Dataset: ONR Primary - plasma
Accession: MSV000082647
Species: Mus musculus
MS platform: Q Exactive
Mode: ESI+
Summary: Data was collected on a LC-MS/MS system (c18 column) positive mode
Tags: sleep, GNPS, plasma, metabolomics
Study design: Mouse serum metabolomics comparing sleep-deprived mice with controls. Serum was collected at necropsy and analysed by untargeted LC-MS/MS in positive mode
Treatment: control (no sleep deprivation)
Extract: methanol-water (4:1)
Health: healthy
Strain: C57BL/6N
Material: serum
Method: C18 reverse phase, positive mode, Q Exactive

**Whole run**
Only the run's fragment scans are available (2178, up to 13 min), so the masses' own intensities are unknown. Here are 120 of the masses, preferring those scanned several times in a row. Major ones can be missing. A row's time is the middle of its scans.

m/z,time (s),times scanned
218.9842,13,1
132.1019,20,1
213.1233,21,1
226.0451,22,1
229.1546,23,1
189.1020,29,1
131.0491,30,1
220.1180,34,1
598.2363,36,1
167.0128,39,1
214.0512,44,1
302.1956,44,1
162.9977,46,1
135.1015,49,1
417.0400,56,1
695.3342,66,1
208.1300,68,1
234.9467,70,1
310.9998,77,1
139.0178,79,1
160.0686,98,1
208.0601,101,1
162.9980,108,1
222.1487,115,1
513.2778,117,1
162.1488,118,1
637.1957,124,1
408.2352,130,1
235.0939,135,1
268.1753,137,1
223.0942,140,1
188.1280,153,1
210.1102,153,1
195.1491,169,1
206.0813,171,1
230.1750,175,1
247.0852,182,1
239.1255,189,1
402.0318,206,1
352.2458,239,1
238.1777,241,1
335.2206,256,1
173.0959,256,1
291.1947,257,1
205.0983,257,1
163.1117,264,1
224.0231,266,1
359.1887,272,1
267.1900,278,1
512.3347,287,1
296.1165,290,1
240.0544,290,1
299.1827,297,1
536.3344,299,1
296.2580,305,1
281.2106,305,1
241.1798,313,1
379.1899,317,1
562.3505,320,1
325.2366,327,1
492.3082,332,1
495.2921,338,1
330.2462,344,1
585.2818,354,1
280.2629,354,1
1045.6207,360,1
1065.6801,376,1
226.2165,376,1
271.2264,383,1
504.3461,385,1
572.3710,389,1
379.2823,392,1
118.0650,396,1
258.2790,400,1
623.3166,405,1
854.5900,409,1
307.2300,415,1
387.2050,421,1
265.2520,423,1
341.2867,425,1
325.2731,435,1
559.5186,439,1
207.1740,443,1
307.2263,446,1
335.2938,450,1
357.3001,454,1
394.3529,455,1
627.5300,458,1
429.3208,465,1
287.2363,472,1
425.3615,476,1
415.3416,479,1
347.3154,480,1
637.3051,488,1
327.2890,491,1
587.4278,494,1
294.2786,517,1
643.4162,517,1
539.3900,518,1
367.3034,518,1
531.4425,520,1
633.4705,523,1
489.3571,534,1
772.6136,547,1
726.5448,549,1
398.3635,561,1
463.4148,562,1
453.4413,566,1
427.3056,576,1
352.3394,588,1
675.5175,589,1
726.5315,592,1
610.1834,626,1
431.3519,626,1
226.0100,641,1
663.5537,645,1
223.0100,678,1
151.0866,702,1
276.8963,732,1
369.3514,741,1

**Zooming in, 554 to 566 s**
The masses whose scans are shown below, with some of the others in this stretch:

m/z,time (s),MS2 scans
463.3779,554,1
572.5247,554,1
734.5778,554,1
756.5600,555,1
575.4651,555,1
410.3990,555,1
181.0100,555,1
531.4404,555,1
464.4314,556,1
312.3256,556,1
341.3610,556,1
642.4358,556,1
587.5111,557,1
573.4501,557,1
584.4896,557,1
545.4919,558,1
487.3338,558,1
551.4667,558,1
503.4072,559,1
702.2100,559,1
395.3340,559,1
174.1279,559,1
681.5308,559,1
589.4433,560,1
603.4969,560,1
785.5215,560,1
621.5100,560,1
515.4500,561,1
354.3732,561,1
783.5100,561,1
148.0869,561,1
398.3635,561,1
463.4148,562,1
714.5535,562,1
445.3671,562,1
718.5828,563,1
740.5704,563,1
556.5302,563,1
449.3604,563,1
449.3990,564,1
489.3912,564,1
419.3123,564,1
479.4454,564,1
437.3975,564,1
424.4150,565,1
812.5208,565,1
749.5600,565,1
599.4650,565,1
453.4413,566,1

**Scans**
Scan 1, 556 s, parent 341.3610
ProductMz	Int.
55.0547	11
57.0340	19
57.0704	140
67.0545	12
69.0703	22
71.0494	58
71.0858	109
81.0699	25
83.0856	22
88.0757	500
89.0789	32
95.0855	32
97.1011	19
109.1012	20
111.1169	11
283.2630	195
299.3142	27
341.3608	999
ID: C22H46NO+; most likely C22H45NO as [M+H]+. No structure assigned. The selected precursor is its M+1 isotope peak.

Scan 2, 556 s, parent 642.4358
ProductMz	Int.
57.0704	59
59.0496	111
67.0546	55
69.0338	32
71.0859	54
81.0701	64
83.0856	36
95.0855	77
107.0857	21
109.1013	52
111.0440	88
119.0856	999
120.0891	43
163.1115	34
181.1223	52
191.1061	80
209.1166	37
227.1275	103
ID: Ion formula probably C38H60NO7+.
Fragment ions:
227.1275 C12H19O4+
191.1061 C12H15O2+
181.1223 C11H17O2+
119.0856 C9H11+
111.0440 C6H7O2+
109.1013 C8H13+
95.0855 C7H11+
81.0701 C6H9+
71.0859 C5H11+
67.0546 C5H7+
59.0496 C3H7O+
57.0704 C4H9+

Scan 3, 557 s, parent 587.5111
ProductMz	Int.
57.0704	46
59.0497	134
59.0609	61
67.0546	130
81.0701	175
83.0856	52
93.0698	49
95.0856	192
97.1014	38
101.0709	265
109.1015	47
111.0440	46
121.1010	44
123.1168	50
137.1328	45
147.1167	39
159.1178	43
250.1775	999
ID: Small ions: 123.1168 C9H15+, 101.0709 C4H9N2O+, 95.0856 C7H11+, 83.0856 C6H11+, 81.0701 C6H9+, 67.0546 C5H7+, 59.0609 C2H7N2+, 59.0497 C3H7O+.

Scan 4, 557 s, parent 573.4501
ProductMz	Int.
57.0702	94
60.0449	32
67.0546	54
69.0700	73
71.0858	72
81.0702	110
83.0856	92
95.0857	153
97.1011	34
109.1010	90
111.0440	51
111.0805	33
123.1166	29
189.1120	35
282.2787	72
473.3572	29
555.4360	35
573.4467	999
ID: Ion formula probably C34H62NaO5+. This scan alone may not settle the call.
Fragment ions:
573.4467 C34H62NaO5+ precursor
555.4360 C34H60NaO4+ (loss of H2O)
189.1120 C9H17O4+
123.1166 C9H15+
111.0805 C7H11O+
111.0440 C6H7O2+
109.1010 C8H13+
97.1011 C7H13+
95.0857 C7H11+
83.0856 C6H11+
81.0702 C6H9+
71.0858 C5H11+
69.0700 C5H9+
67.0546 C5H7+
57.0702 C4H9+

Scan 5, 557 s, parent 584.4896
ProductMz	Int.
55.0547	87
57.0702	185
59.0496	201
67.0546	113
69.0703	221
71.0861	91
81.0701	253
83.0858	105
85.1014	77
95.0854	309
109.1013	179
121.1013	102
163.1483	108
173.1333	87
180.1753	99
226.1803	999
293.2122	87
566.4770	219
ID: Ion formula probably C34H66NO6+.
Fragment ions:
566.4770 C34H64NO5+ (loss of H2O)
293.2122 C18H29O3+
226.1803 C13H24NO2+
180.1753 C12H22N+
173.1333 C13H17+
163.1483 C12H19+
121.1013 C9H13+
109.1013 C8H13+
95.0854 C7H11+
85.1014 C6H13+
83.0858 C6H11+
81.0701 C6H9+
71.0861 C5H11+
69.0703 C5H9+
67.0546 C5H7+
59.0496 C3H7O+
57.0702 C4H9+
55.0547 C4H7+

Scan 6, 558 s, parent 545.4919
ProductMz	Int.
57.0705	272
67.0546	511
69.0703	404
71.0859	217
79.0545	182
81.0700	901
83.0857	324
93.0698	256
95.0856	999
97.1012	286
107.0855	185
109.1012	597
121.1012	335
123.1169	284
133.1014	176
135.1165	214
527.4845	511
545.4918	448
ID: Tentatively the lipid FA 36:3;O2 (C36H66O4, [M+H-H2O]+).
Fragment ions:
545.4918 C36H65O3+ precursor
527.4845 C36H63O2+ (loss of H2O)
135.1165 C10H15+
133.1014 C10H13+
123.1169 C9H15+
121.1012 C9H13+
109.1012 C8H13+
107.0855 C8H11+
97.1012 C7H13+
95.0856 C7H11+
93.0698 C7H9+
83.0857 C6H11+
81.0700 C6H9+
79.0545 C6H7+
71.0859 C5H11+
69.0703 C5H9+
67.0546 C5H7+
57.0705 C4H9+

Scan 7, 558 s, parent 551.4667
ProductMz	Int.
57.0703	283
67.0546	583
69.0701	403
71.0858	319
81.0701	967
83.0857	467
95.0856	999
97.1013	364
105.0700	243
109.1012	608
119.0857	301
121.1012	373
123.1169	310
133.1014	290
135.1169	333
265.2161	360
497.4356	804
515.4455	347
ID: Ion formula probably C34H63O5+.
Fragment ions:
515.4455 C34H59O3+ (loss of 2 H2O)
497.4356 C34H57O2+ (loss of 3 H2O)
265.2161 C17H29O2+
135.1169 C10H15+
133.1014 C10H13+
123.1169 C9H15+
121.1012 C9H13+
119.0857 C9H11+
109.1012 C8H13+
105.0700 C8H9+
97.1013 C7H13+
95.0856 C7H11+
83.0857 C6H11+
81.0701 C6H9+
71.0858 C5H11+
69.0701 C5H9+
67.0546 C5H7+
57.0703 C4H9+

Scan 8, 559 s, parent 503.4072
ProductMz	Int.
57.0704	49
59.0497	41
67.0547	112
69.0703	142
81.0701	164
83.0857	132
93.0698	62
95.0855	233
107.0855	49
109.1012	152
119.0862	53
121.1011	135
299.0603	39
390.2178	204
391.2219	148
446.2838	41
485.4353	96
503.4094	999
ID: Small ions: 121.1011 C9H13+, 119.0862 C9H11+, 109.1012 C8H13+, 107.0855 C8H11+, 95.0855 C7H11+, 93.0698 C7H9+, 83.0857 C6H11+, 81.0701 C6H9+, 69.0703 C5H9+, 67.0547 C5H7+, 59.0497 C3H7O+, 57.0704 C4H9+.

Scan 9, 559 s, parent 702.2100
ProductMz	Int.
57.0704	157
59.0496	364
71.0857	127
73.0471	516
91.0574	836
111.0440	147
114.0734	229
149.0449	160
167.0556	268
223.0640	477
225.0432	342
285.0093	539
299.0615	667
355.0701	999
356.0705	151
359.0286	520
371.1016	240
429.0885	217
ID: Likely siloxane background ion.

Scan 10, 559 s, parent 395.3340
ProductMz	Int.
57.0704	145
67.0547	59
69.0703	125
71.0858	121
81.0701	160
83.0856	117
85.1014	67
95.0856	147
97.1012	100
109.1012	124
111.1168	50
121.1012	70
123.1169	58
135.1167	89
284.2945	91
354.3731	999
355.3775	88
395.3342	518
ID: Small ions: 135.1167 C10H15+, 123.1169 C9H15+, 121.1012 C9H13+, 111.1168 C8H15+, 109.1012 C8H13+, 97.1012 C7H13+, 95.0856 C7H11+, 85.1014 C6H13+, 83.0856 C6H11+, 81.0701 C6H9+, 71.0858 C5H11+, 69.0703 C5H9+, 67.0547 C5H7+, 57.0704 C4H9+.

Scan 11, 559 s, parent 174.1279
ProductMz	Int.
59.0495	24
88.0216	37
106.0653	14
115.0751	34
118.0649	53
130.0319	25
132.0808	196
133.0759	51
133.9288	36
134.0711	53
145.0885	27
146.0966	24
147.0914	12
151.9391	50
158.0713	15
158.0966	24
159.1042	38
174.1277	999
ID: Tentatively 2,2,4-Trimethyl-1,2-dihydroquinoline, CC1=CC(C)(C)Nc2ccccc21 (C12H15N, [M+H]+).
Possible structures for C12H15N [M+H]+ (probability):
2,2,4-Trimethyl-1,2-dihydroquinoline, CC1=CC(C)(C)Nc2ccccc21 0.62
other 0.38
Fragment ions:
174.1277 C12H16N+ precursor
159.1042 C11H13N+•
158.0966 C11H12N+ (loss of CH4)
146.0966 C10H12N+ (loss of C2H4)
145.0885 C10H11N+•
132.0808 C9H10N+ (loss of C3H6)
118.0649 C8H8N+ (loss of C4H8)
106.0653 C7H8N+ (loss of C5H8)

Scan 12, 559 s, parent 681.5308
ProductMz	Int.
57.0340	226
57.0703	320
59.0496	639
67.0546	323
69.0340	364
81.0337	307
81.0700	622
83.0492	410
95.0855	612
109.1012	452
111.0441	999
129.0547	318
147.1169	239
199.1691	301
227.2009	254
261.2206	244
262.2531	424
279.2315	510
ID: Ion formula probably C40H73O8+. This ion alone may not settle the call.
Fragment ions:
279.2315 C18H31O2+
261.2206 C18H29O+
227.2009 C14H27O2+
199.1691 C12H23O2+
147.1169 C11H15+
129.0547 C6H9O3+
111.0441 C6H7O2+
109.1012 C8H13+
95.0855 C7H11+
83.0492 C5H7O+
81.0700 C6H9+
81.0337 C5H5O+
69.0340 C4H5O+
67.0546 C5H7+
59.0496 C3H7O+
57.0703 C4H9+
57.0340 C3H5O+

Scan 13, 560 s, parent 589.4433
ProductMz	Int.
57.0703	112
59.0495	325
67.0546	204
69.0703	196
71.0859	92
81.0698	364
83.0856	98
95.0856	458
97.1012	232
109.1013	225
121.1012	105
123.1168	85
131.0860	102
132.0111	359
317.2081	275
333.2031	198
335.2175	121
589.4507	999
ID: Small ions: 131.0860 C10H11+, 123.1168 C9H15+, 121.1012 C9H13+, 109.1013 C8H13+, 97.1012 C7H13+, 95.0856 C7H11+, 83.0856 C6H11+, 81.0698 C6H9+, 71.0859 C5H11+, 69.0703 C5H9+, 67.0546 C5H7+, 59.0495 C3H7O+, 57.0703 C4H9+.

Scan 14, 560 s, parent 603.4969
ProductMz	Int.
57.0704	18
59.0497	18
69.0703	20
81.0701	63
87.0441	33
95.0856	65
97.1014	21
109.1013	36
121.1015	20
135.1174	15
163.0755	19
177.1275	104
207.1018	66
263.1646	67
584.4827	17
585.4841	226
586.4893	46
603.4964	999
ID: Small ions: 135.1174 C10H15+, 121.1015 C9H13+, 109.1013 C8H13+, 97.1014 C7H13+, 95.0856 C7H11+, 87.0441 C4H7O2+, 81.0701 C6H9+, 69.0703 C5H9+, 59.0497 C3H7O+, 57.0704 C4H9+.

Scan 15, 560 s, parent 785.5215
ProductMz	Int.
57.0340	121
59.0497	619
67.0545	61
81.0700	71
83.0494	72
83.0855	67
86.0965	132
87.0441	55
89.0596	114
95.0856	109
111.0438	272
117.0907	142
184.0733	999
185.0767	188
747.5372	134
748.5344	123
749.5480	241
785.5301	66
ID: Neutral losses: HCl to 749.5480. Small ions: 95.0856 C7H11+, 89.0596 C4H9O2+, 87.0441 C4H7O2+, 86.0965 C5H12N+, 83.0855 C6H11+, 83.0494 C5H7O+, 81.0700 C6H9+, 67.0545 C5H7+, 59.0497 C3H7O+, 57.0340 C3H5O+.

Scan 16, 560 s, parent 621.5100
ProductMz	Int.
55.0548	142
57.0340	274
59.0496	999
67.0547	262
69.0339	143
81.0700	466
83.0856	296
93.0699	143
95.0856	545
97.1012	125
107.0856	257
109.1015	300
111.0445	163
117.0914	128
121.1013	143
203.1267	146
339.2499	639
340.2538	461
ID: Small ions: 121.1013 C9H13+, 117.0914 C6H13O2+, 111.0445 C6H7O2+, 109.1015 C8H13+, 107.0856 C8H11+, 97.1012 C7H13+, 95.0856 C7H11+, 93.0699 C7H9+, 83.0856 C6H11+, 81.0700 C6H9+, 69.0339 C4H5O+, 67.0547 C5H7+, 59.0496 C3H7O+, 57.0340 C3H5O+, 55.0548 C4H7+.

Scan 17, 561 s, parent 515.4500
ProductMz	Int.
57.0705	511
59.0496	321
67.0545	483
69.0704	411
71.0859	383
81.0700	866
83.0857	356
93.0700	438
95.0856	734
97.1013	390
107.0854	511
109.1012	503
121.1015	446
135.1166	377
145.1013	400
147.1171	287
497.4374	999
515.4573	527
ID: Formula candidates: C31H63O3S+, score 0.33. Small ions: 147.1171 C11H15+, 145.1013 C11H13+, 135.1166 C10H15+, 121.1015 C9H13+, 109.1012 C8H13+, 107.0854 C8H11+, 97.1013 C7H13+, 95.0856 C7H11+, 93.0700 C7H9+, 83.0857 C6H11+, 81.0700 C6H9+, 71.0859 C5H11+, 69.0704 C5H9+, 67.0545 C5H7+, 59.0496 C3H7O+, 57.0705 C4H9+.

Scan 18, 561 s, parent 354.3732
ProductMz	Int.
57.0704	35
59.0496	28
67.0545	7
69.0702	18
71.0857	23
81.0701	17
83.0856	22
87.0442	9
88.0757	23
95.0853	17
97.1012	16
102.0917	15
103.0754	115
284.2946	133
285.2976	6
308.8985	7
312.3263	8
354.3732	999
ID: Tentatively N-(3-methylbutyl)octadecanamide, CCCCCCCCCCCCCCCCCC(=O)NCCC(C)C or a related isomer (C23H47NO, [M+H]+).
Possible structures for C23H47NO [M+H]+ (probability):
N-(3-methylbutyl)octadecanamide, CCCCCCCCCCCCCCCCCC(=O)NCCC(C)C 0.11
CCCCCCCCCCCCCCCCCC(=O)NCC(C)CC (in silico) 0.04
other 0.85
Fragment ions:
354.3732 C23H48NO+ precursor
312.3263 C20H42NO+ (loss of C3H6)
284.2946 C18H38NO+ (loss of C5H10)
102.0917 C5H12NO+
97.1012 C7H13+
95.0853 C7H11+
88.0757 C4H10NO+
83.0856 C6H11+
81.0701 C6H9+
71.0857 C5H11+
69.0702 C5H9+
67.0545 C5H7+
59.0496 C3H7O+
57.0704 C4H9+

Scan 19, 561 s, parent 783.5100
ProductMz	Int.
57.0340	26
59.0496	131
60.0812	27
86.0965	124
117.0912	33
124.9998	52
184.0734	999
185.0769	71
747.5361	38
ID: Small ions: 86.0965 C5H12N+, 59.0496 C3H7O+.

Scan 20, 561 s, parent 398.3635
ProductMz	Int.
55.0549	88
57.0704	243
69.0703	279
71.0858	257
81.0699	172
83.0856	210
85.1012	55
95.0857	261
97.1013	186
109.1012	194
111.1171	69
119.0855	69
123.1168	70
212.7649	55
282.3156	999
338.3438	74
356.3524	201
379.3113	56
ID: Composition C24H48NO3+; not identified further.
Fragment ions:
356.3524 C22H46NO2+ (loss of C2H2O)
282.3156 C19H40N+
123.1168 C9H15+
119.0855 C9H11+
111.1171 C8H15+
109.1012 C8H13+
97.1013 C7H13+
95.0857 C7H11+
85.1012 C6H13+
83.0856 C6H11+
81.0699 C6H9+
71.0858 C5H11+
69.0703 C5H9+
57.0704 C4H9+
55.0549 C4H7+

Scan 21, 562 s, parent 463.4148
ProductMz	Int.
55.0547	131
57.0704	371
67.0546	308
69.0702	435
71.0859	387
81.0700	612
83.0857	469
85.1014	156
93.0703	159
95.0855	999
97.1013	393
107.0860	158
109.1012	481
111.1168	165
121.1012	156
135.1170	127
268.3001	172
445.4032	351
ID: Precursor ion composition C30H55O3+; no structure assigned.
Fragment ions:
445.4032 C30H53O2+ (loss of H2O)
135.1170 C10H15+
121.1012 C9H13+
111.1168 C8H15+
109.1012 C8H13+
107.0860 C8H11+
97.1013 C7H13+
95.0855 C7H11+
93.0703 C7H9+
85.1014 C6H13+
83.0857 C6H11+
81.0700 C6H9+
71.0859 C5H11+
69.0702 C5H9+
67.0546 C5H7+
57.0704 C4H9+
55.0547 C4H7+

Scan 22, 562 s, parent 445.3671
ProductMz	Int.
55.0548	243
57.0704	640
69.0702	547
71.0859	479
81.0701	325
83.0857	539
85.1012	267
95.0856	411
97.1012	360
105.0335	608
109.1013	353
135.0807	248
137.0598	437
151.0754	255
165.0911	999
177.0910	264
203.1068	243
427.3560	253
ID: Level 3: related to the [M+H-2H2O]+ ion of Radiclonic acid, CCC(C)CC(C)CC(CO)CC(C)C=C(C)C=C(CC(C)C(=O)O)C(=O)O, with +C6H12 (+84.0939 Da). Ion formula C29H49O3+. Treat the relationship as a lead only.
Fragment ions:
427.3560 C29H47O2+ (loss of H2O)
203.1068 C13H15O2+
135.0807 C9H11O+
109.1013 C8H13+
97.1012 C7H13+
95.0856 C7H11+
85.1012 C6H13+
83.0857 C6H11+
81.0701 C6H9+
71.0859 C5H11+
69.0702 C5H9+
57.0704 C4H9+
55.0548 C4H7+

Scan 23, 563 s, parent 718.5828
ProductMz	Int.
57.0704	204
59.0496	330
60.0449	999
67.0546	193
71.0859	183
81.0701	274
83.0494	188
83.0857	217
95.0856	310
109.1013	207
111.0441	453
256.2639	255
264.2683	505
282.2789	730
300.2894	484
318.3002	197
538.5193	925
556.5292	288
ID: C40H80NO9+; most likely C40H79NO9 as [M+H]+. No structure assigned. Likely class: Fatty Acyls.
Fragment ions:
556.5292 C34H70NO4+
538.5193 C34H68NO3+
318.3002 C18H40NO3+
300.2894 C18H38NO2+
282.2789 C18H36NO+
264.2683 C18H34N+
256.2639 C16H34NO+
111.0441 C6H7O2+
109.1013 C8H13+
95.0856 C7H11+
83.0857 C6H11+
83.0494 C5H7O+
81.0701 C6H9+
71.0859 C5H11+
67.0546 C5H7+
60.0449 C2H6NO+
59.0496 C3H7O+
57.0704 C4H9+

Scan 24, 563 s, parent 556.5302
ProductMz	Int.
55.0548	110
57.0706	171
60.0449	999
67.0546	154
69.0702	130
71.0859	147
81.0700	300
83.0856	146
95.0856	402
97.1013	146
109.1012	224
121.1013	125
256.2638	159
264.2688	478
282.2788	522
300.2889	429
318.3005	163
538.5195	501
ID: Composition C34H70NO4+; not identified further.
Fragment ions:
538.5195 C34H68NO3+ (loss of H2O)
318.3005 C18H40NO3+
300.2889 C18H38NO2+
282.2788 C18H36NO+
264.2688 C18H34N+
256.2638 C16H34NO+
121.1013 C9H13+
109.1012 C8H13+
97.1013 C7H13+
95.0856 C7H11+
83.0856 C6H11+
81.0700 C6H9+
71.0859 C5H11+
69.0702 C5H9+
67.0546 C5H7+
60.0449 C2H6NO+
57.0706 C4H9+
55.0548 C4H7+

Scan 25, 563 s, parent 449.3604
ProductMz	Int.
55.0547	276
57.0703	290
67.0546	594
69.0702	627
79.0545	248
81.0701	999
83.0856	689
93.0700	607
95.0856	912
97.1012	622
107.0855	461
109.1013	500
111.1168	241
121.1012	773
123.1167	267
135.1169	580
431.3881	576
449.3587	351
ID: Composition C28H49O4+; not identified further.
Fragment ions:
449.3587 C28H49O4+ precursor
135.1169 C10H15+
123.1167 C9H15+
121.1012 C9H13+
111.1168 C8H15+
109.1013 C8H13+
107.0855 C8H11+
97.1012 C7H13+
95.0856 C7H11+
93.0700 C7H9+
83.0856 C6H11+
81.0701 C6H9+
79.0545 C6H7+
69.0702 C5H9+
67.0546 C5H7+
57.0703 C4H9+
55.0547 C4H7+

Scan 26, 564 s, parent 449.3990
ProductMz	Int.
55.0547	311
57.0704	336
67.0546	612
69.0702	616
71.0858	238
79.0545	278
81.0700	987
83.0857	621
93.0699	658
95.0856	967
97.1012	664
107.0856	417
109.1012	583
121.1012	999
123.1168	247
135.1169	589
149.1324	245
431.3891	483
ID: Composition C29H53O3+; not identified further.
Fragment ions:
431.3891 C29H51O2+ (loss of H2O)
149.1324 C11H17+
135.1169 C10H15+
123.1168 C9H15+
121.1012 C9H13+
109.1012 C8H13+
107.0856 C8H11+
97.1012 C7H13+
95.0856 C7H11+
93.0699 C7H9+
83.0857 C6H11+
81.0700 C6H9+
79.0545 C6H7+
71.0858 C5H11+
69.0702 C5H9+
67.0546 C5H7+
57.0704 C4H9+
55.0547 C4H7+

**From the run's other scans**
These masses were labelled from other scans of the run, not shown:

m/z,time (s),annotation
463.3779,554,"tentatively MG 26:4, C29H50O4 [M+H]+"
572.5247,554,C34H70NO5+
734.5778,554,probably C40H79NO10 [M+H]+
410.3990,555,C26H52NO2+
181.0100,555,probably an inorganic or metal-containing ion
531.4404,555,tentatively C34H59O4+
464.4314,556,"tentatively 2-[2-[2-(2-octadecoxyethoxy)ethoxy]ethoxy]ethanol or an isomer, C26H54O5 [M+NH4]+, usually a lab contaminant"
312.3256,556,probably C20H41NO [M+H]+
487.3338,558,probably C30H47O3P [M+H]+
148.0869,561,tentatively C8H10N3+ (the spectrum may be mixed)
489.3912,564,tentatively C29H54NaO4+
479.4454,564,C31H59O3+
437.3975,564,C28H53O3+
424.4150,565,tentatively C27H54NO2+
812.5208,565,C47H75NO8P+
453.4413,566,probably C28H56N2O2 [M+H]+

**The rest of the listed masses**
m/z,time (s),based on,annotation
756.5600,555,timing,probably [M+Na]+ of the molecule that gives 734.5778 (C40H79NO10)
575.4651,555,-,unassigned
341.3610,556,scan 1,perhaps an isotope peak of C22H46NO+
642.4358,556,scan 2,tentatively C38H60NO7+
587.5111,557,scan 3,unassigned
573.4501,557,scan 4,tentatively C34H62NaO5+
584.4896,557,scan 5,tentatively C34H66NO6+
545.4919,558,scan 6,"tentatively FA 36:3;O2, C36H66O4 [M+H-H2O]+"
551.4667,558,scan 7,tentatively C34H63O5+
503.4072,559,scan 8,unassigned
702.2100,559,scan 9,probably a siloxane background ion
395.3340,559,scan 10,unassigned
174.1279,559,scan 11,"tentatively 2,2,4-Trimethyl-1,2-dihydroquinoline, C12H15N [M+H]+, usually a lab contaminant"
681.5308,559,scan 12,tentatively C40H73O8+
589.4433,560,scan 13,unassigned
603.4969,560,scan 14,unassigned
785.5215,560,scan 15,unassigned
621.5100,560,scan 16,unassigned
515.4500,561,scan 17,unassigned
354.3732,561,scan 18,"tentatively N-(3-methylbutyl)octadecanamide or an isomer, C23H47NO [M+H]+"
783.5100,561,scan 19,unassigned
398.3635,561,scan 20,C24H48NO3+
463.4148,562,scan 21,C30H55O3+
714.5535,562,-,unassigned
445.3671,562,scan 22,C29H49O3+
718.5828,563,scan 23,probably C40H79NO9 [M+H]+
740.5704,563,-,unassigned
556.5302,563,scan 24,C34H70NO4+
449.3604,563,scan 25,C28H49O4+
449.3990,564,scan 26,C29H53O3+
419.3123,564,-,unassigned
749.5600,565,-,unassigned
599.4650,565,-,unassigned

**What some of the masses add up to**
- At 554 s, 2 masses probably come from one molecule, C40H79NO10: 734.5778 [M+H]+ and 756.5600 [M+Na]+.